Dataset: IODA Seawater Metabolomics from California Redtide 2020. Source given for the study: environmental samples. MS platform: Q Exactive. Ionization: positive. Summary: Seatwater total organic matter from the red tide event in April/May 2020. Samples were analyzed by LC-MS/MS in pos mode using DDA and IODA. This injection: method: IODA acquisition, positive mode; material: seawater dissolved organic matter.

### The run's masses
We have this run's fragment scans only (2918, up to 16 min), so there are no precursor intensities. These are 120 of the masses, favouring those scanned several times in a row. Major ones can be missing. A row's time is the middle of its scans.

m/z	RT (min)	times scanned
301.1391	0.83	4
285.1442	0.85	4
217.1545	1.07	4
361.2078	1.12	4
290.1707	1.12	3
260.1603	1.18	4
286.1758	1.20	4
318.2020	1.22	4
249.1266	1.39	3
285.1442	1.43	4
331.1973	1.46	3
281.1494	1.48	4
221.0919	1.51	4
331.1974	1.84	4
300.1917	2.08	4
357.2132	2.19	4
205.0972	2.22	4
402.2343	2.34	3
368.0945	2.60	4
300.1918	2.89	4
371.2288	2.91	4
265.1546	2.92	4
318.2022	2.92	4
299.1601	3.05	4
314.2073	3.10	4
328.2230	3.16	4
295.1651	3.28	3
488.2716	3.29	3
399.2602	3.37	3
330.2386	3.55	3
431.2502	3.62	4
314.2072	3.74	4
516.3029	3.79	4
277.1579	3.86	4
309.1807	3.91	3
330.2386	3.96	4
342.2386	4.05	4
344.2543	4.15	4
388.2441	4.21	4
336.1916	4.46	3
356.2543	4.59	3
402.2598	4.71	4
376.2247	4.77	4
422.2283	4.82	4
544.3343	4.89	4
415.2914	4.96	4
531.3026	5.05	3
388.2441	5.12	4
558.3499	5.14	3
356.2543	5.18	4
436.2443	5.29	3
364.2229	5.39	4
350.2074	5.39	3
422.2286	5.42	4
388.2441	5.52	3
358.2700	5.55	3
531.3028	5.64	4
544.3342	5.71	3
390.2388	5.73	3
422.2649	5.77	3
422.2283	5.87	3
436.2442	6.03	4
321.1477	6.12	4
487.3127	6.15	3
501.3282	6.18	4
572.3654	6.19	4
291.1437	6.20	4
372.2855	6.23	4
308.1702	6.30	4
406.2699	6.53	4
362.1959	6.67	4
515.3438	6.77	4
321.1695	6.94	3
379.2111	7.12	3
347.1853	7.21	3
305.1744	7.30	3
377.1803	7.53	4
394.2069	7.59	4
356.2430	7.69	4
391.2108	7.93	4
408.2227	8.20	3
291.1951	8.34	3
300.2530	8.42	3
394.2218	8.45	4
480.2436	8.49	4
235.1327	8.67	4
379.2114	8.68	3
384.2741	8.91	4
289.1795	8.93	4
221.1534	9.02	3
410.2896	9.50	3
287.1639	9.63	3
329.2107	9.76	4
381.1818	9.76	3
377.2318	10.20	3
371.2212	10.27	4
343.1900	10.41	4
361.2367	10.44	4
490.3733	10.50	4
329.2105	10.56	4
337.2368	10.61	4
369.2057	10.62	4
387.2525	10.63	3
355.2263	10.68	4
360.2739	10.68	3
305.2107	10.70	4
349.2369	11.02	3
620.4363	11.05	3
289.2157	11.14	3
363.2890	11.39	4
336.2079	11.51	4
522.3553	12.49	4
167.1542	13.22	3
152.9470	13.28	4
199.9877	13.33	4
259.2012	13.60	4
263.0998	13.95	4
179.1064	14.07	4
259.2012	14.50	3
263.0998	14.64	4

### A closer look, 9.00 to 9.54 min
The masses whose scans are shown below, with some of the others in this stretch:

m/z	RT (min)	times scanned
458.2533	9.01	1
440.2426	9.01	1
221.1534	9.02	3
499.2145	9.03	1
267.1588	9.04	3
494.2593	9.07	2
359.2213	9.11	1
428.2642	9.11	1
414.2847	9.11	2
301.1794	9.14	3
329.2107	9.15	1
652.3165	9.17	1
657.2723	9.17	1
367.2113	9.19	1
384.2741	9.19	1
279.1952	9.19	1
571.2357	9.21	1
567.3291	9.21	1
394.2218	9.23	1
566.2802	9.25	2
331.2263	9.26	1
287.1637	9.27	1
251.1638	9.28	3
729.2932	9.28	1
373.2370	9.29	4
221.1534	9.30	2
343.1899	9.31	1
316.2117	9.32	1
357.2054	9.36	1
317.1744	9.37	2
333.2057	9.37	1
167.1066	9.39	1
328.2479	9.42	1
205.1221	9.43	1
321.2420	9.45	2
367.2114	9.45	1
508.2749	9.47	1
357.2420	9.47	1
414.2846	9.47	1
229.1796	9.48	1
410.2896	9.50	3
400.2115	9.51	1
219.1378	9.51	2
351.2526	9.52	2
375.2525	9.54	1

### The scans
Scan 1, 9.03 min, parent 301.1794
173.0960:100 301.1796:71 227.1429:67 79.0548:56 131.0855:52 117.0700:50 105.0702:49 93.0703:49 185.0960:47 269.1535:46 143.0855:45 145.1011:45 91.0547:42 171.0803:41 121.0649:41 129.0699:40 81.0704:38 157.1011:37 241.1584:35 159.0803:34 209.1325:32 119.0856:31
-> Assigned product ions: 227.1429 C16H19O+, 173.0960 C12H13O+, 131.0855 C10H11+, 79.0548 C6H7+. Ion formula C19H25O3+; adduct and structure open.

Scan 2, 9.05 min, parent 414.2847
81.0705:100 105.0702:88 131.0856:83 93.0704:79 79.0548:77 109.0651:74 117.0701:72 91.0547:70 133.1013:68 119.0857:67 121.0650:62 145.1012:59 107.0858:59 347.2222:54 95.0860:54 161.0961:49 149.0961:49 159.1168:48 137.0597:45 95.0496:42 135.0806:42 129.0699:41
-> Peaks explained: 131.0856 C10H11+, 105.0702 C8H9+, 81.0705 C6H9+. Ion C22H40NO6+, likely [M+NH4]+ of C22H36O6; structure open.

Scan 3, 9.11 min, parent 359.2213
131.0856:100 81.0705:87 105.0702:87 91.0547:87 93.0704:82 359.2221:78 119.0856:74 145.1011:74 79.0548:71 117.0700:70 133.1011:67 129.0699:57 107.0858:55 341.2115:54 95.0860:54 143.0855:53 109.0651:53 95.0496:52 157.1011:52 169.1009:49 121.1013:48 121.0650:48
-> Peaks explained: 131.0856 C10H11+, 105.0702 C8H9+, 81.0705 C6H9+. Ion C22H31O4+, likely [M+H]+ of C22H30O4; structure open.
Chance of each structure for C22H30O4 [M+H]+: Canrenoic acid, CC12CCC(=O)C=C1C=CC1C2CCC2(C)C1CCC2(O)CCC(=O)O (0.23); 13-epi-13-J4-NeuroP, CCC1C(=O)C=CC1C=CC(O)CC=CCC=CCC=CCCC(=O)O (0.04); none of these (0.73)

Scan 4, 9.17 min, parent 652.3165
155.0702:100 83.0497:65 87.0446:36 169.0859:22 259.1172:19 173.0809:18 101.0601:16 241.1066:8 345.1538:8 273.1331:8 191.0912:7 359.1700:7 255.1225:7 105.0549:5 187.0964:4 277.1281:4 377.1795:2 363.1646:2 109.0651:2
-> Ion C29H50NO15+, likely [M+NH4]+ of C29H46O15; structure open.

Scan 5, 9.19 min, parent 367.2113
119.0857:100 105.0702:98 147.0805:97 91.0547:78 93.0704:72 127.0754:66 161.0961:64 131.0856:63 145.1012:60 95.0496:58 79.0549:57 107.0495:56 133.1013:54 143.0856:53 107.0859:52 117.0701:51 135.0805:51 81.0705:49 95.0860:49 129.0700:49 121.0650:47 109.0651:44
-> Peaks explained: 119.0857 C9H11+, 105.0702 C8H9+. Ion C20H31O6+, likely [M+H]+ of C20H30O6; structure open.

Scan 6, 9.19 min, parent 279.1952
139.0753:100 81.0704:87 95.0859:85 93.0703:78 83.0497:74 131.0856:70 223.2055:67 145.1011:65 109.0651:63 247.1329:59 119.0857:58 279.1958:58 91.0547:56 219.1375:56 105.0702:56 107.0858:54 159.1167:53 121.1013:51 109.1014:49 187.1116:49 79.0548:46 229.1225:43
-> Fragments: 139.0753 C8H11O2+, 95.0859 C7H11+, 81.0704 C6H9+. Level 4: C17H27O3+.

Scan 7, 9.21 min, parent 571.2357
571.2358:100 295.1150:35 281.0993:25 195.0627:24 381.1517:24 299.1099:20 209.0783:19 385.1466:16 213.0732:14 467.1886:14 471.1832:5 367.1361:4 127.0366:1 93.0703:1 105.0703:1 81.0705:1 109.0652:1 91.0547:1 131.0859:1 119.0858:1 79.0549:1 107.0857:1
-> Fragment formulas: 381.1517 C17H26NaO8+, 295.1150 C13H20NaO6+, 281.0993 C12H18NaO6+, 195.0627 C8H12NaO4+. Ion C25H40NaO13+, likely [M+Na]+ of C25H40O13; structure open.
Chance of each structure for C25H40O13 [M+Na]+: COC(=O)CC(C)OC(=O)CC(C)OC(=O)CC(C)OC(=O)CC(C)OC(=O)CC(C)OC(=O)CC(C)O (in silico) (0.18); CCC(O)C(=O)OC(CC)C(=O)OC(CC)C(=O)OC(CC)C(=O)OC(CC)C(=O)OC(CC)C(=O)OC (0.04); none of these (0.78)

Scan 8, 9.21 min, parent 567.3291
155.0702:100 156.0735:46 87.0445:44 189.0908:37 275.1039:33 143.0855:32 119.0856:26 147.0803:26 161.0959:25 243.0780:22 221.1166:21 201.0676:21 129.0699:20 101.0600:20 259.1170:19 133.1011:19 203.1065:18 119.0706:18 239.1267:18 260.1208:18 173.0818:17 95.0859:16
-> Small ions: 161.0959 C11H13O+, 155.0702 C8H11O3+, 143.0855 C11H11+, 119.0856 C9H11+, 87.0445 C4H7O2+.

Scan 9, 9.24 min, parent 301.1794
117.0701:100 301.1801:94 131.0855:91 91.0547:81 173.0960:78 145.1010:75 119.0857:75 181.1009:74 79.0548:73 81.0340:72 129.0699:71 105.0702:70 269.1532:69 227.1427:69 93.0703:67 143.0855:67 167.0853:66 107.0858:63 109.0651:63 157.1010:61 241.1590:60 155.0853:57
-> Peaks explained: 131.0855 C10H11+, 117.0701 C9H9+. Ion formula C19H25O3+; adduct and structure open.

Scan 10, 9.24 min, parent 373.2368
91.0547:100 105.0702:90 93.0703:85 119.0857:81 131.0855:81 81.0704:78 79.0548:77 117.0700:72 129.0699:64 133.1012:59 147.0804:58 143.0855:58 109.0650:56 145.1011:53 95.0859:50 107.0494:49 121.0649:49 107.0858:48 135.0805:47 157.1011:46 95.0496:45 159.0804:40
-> Formula C23H32O4, ion [M+H]+. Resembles Prorenoate (CC12CCC(=O)C=C1C1CC1C1C2CCC2(C)C1CCC2(O)CCC(=O)O) but not peak for peak; possibly an isomer.

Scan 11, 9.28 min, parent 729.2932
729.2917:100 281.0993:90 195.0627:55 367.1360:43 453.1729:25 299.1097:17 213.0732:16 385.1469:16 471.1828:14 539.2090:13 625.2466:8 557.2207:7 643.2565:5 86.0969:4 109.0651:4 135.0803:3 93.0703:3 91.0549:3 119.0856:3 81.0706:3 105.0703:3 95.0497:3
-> Ion C32H50NaO17+, likely [M+Na]+ of C32H50O17; structure open.
Chance of each structure for C32H50O17 [M+Na]+: CC(O)CC(=O)OC(C)CC(=O)OC(C)CC(=O)OC(C)CC(=O)OC(C)CC(=O)OC(C)CC(=O)OC(C)CC(=O)OC(C)CC(=O)O (in silico) (0.21); CCC(O)C(=O)OC(CC)C(=O)OC(CC)C(=O)OC(CC)C(=O)OC(CC)C(=O)OC(CC)C(=O)OC(CC)C(=O)OC(CC)C(=O)O (0.07); none of these (0.72)

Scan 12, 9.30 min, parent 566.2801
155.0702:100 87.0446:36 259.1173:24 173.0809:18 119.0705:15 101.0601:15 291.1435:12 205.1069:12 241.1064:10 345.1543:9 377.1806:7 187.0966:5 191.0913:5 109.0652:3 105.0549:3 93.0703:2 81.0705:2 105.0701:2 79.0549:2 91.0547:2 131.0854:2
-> Appears at about the same time as scan 7, and the two masses fit one molecule, C25H40O13, as [M+Na]+ there and [M+NH4]+ here. The ion is then C25H44NO13+.
Chance of each structure for C25H40O13 [M+NH4]+: COC(=O)CC(C)OC(=O)CC(C)OC(=O)CC(C)OC(=O)CC(C)OC(=O)CC(C)OC(=O)CC(C)O (in silico) (0.16); none of these (0.84)

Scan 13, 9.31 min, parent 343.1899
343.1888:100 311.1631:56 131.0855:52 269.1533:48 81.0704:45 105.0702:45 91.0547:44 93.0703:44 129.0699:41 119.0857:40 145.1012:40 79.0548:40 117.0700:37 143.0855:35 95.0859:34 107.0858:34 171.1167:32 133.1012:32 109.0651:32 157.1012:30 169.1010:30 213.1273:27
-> Peaks explained: 269.1533 C18H21O2+, 131.0855 C10H11+. Ion formula C21H27O4+; adduct and structure open.

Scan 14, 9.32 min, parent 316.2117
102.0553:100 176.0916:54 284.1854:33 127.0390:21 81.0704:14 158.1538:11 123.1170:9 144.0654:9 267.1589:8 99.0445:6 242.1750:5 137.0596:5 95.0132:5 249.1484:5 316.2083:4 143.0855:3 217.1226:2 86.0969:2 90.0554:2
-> Fragment formulas: 284.1854 C15H26NO4+, 176.0916 C7H14NO4+, 158.1538 C9H20NO+, 127.0390 C6H7O3+, 102.0553 C4H8NO2+, 81.0704 C6H9+. Ion C16H30NO5+, likely [M+H]+ of C16H29NO5; structure open.

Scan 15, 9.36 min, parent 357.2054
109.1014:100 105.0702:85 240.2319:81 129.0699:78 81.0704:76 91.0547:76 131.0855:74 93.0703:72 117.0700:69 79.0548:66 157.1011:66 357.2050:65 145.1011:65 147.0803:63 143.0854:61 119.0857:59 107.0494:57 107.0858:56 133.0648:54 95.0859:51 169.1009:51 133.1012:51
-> Fragment formulas: 129.0699 C10H9+, 109.1014 C8H13+, 105.0702 C8H9+. Ion formula C22H29O4+; adduct and structure open.

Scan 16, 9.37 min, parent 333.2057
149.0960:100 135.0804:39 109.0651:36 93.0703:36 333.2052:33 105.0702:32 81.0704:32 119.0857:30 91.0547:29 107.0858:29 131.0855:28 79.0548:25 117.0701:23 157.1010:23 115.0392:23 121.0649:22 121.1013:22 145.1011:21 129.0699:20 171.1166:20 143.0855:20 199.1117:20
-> Ion formula C20H29O4+; adduct and structure open.

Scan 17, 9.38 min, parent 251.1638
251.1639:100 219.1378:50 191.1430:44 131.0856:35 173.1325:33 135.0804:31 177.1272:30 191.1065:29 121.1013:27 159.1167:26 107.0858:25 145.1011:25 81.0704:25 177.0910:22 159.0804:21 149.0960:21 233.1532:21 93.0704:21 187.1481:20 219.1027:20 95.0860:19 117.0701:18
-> Peaks explained: 219.1378 C14H19O2+, 191.1430 C13H19O+. Best formula C15H22O3 as [M+H]+; not identified further.

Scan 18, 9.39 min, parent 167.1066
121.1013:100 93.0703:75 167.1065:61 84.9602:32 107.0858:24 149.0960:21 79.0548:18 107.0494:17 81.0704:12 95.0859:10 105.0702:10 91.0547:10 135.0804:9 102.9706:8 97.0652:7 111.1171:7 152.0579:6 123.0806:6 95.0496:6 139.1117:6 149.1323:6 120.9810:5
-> Assigned product ions: 149.0960 C10H13O+, 121.1013 C9H13+, 107.0858 C8H11+, 107.0494 C7H7O+, 93.0703 C7H9+, 79.0548 C6H7+. Ion formula C10H15O2+; adduct and structure open.

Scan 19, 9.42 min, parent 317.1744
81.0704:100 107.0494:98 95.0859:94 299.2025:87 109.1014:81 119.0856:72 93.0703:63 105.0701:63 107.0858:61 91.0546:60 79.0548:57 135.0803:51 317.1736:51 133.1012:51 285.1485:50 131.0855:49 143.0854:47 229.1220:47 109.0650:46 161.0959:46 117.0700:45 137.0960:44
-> Assigned ions: 107.0494 C7H7O+, 81.0704 C6H9+. Ion formula C19H25O4+; adduct and structure open.

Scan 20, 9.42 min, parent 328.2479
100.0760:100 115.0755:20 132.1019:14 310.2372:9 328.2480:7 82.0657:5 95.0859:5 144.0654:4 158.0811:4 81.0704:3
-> Ion formula C18H34NO4+; adduct and structure open.

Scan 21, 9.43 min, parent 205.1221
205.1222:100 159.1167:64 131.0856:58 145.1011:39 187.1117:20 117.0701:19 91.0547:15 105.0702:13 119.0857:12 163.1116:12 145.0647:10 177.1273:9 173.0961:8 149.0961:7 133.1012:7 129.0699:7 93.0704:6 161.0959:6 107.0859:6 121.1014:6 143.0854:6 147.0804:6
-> Peaks explained: 159.1167 C12H15+, 145.1011 C11H13+, 131.0856 C10H11+. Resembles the [M+H-H2O]+ spectrum of parthenolide (C=C1C(=O)OC2C1CCC(C)=CCCC1(C)OC21, m/z 231.1380); the precursor differs by -C2H2. (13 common, 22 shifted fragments) Ion formula C13H17O2+. The formula is firmer than the structure.

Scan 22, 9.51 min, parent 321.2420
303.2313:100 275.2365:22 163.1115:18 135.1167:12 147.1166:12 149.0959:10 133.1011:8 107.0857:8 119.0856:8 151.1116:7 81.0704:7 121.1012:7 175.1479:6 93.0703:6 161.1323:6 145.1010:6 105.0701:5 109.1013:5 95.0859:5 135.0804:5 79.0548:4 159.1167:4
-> Ion C20H33O3+, likely [M+H]+ of C20H32O3; structure open.
Chance of each structure for C20H32O3 [M+H]+: 12,15-Epoxy-13,14-dimethyloctadeca-12,14,16-trienoic acid, CC=Cc1oc(CCCCCCCCCCC(=O)O)c(C)c1C (0.37); 6-Oxocativic acid, CC1=CC(=O)C2C(C)(C)CCCC2(C)C1CCC(C)CC(=O)O (0.06); none of these (0.57)

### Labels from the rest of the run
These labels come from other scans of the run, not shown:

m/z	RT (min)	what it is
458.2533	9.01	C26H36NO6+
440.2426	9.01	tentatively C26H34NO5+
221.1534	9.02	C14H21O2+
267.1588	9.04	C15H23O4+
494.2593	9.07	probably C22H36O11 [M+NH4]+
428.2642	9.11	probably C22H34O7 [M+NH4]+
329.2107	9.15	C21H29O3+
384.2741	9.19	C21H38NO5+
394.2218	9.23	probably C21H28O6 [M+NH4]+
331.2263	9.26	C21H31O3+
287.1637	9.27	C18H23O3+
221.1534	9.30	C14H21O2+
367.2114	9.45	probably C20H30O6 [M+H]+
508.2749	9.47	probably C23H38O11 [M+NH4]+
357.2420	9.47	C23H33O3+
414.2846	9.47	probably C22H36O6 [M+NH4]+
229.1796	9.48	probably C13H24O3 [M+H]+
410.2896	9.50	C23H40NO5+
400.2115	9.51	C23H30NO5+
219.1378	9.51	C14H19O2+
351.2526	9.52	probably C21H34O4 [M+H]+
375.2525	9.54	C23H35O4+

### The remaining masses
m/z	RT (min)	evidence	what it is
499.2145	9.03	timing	probably [M+Na]+ of the molecule that gives 494.2593 (C22H36O11)
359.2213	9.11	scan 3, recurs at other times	probably C22H30O4 [M+H]+ (perhaps background, or a peak's tail)
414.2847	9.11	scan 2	probably C22H36O6 [M+NH4]+
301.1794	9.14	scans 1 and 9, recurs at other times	C19H25O3+ (perhaps background, or a peak's tail)
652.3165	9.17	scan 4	probably C29H46O15 [M+NH4]+
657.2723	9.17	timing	probably [M+Na]+ of the molecule that gives 652.3165 (C29H46O15)
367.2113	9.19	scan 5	probably C20H30O6 [M+H]+
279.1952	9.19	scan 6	C17H27O3+
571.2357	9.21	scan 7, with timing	probably [M+Na]+ of the molecule that gives 566.2802 (C25H40O13)
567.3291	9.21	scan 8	unknown
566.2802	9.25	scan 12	probably C25H40O13 [M+NH4]+
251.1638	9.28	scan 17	probably C15H22O3 [M+H]+
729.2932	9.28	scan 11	probably C32H50O17 [M+Na]+
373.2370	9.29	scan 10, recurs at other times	tentatively Prorenoate or an isomer, C23H32O4 [M+H]+ (perhaps background, or a peak's tail)
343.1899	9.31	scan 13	C21H27O4+
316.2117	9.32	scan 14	probably C16H29NO5 [M+H]+
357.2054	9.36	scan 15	C22H29O4+
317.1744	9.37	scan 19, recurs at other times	C19H25O4+ (perhaps background, or a peak's tail)
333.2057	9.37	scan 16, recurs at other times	C20H29O4+ (perhaps background, or a peak's tail)
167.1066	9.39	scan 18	C10H15O2+
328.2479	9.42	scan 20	C18H34NO4+
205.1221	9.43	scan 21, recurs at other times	C13H17O2+ (perhaps background, or a peak's tail)
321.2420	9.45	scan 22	probably C20H32O3 [M+H]+

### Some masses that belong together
- At 9.07 min, 2 masses probably come from one molecule, C22H36O11: 494.2593 [M+NH4]+ and 499.2145 [M+Na]+.
- At 9.17 min, 2 masses probably come from one molecule, C29H46O15: 652.3165 [M+NH4]+ and 657.2723 [M+Na]+.
- At 9.25 min, 2 masses probably come from one molecule, C25H40O13: 566.2802 [M+NH4]+ and 571.2357 [M+Na]+.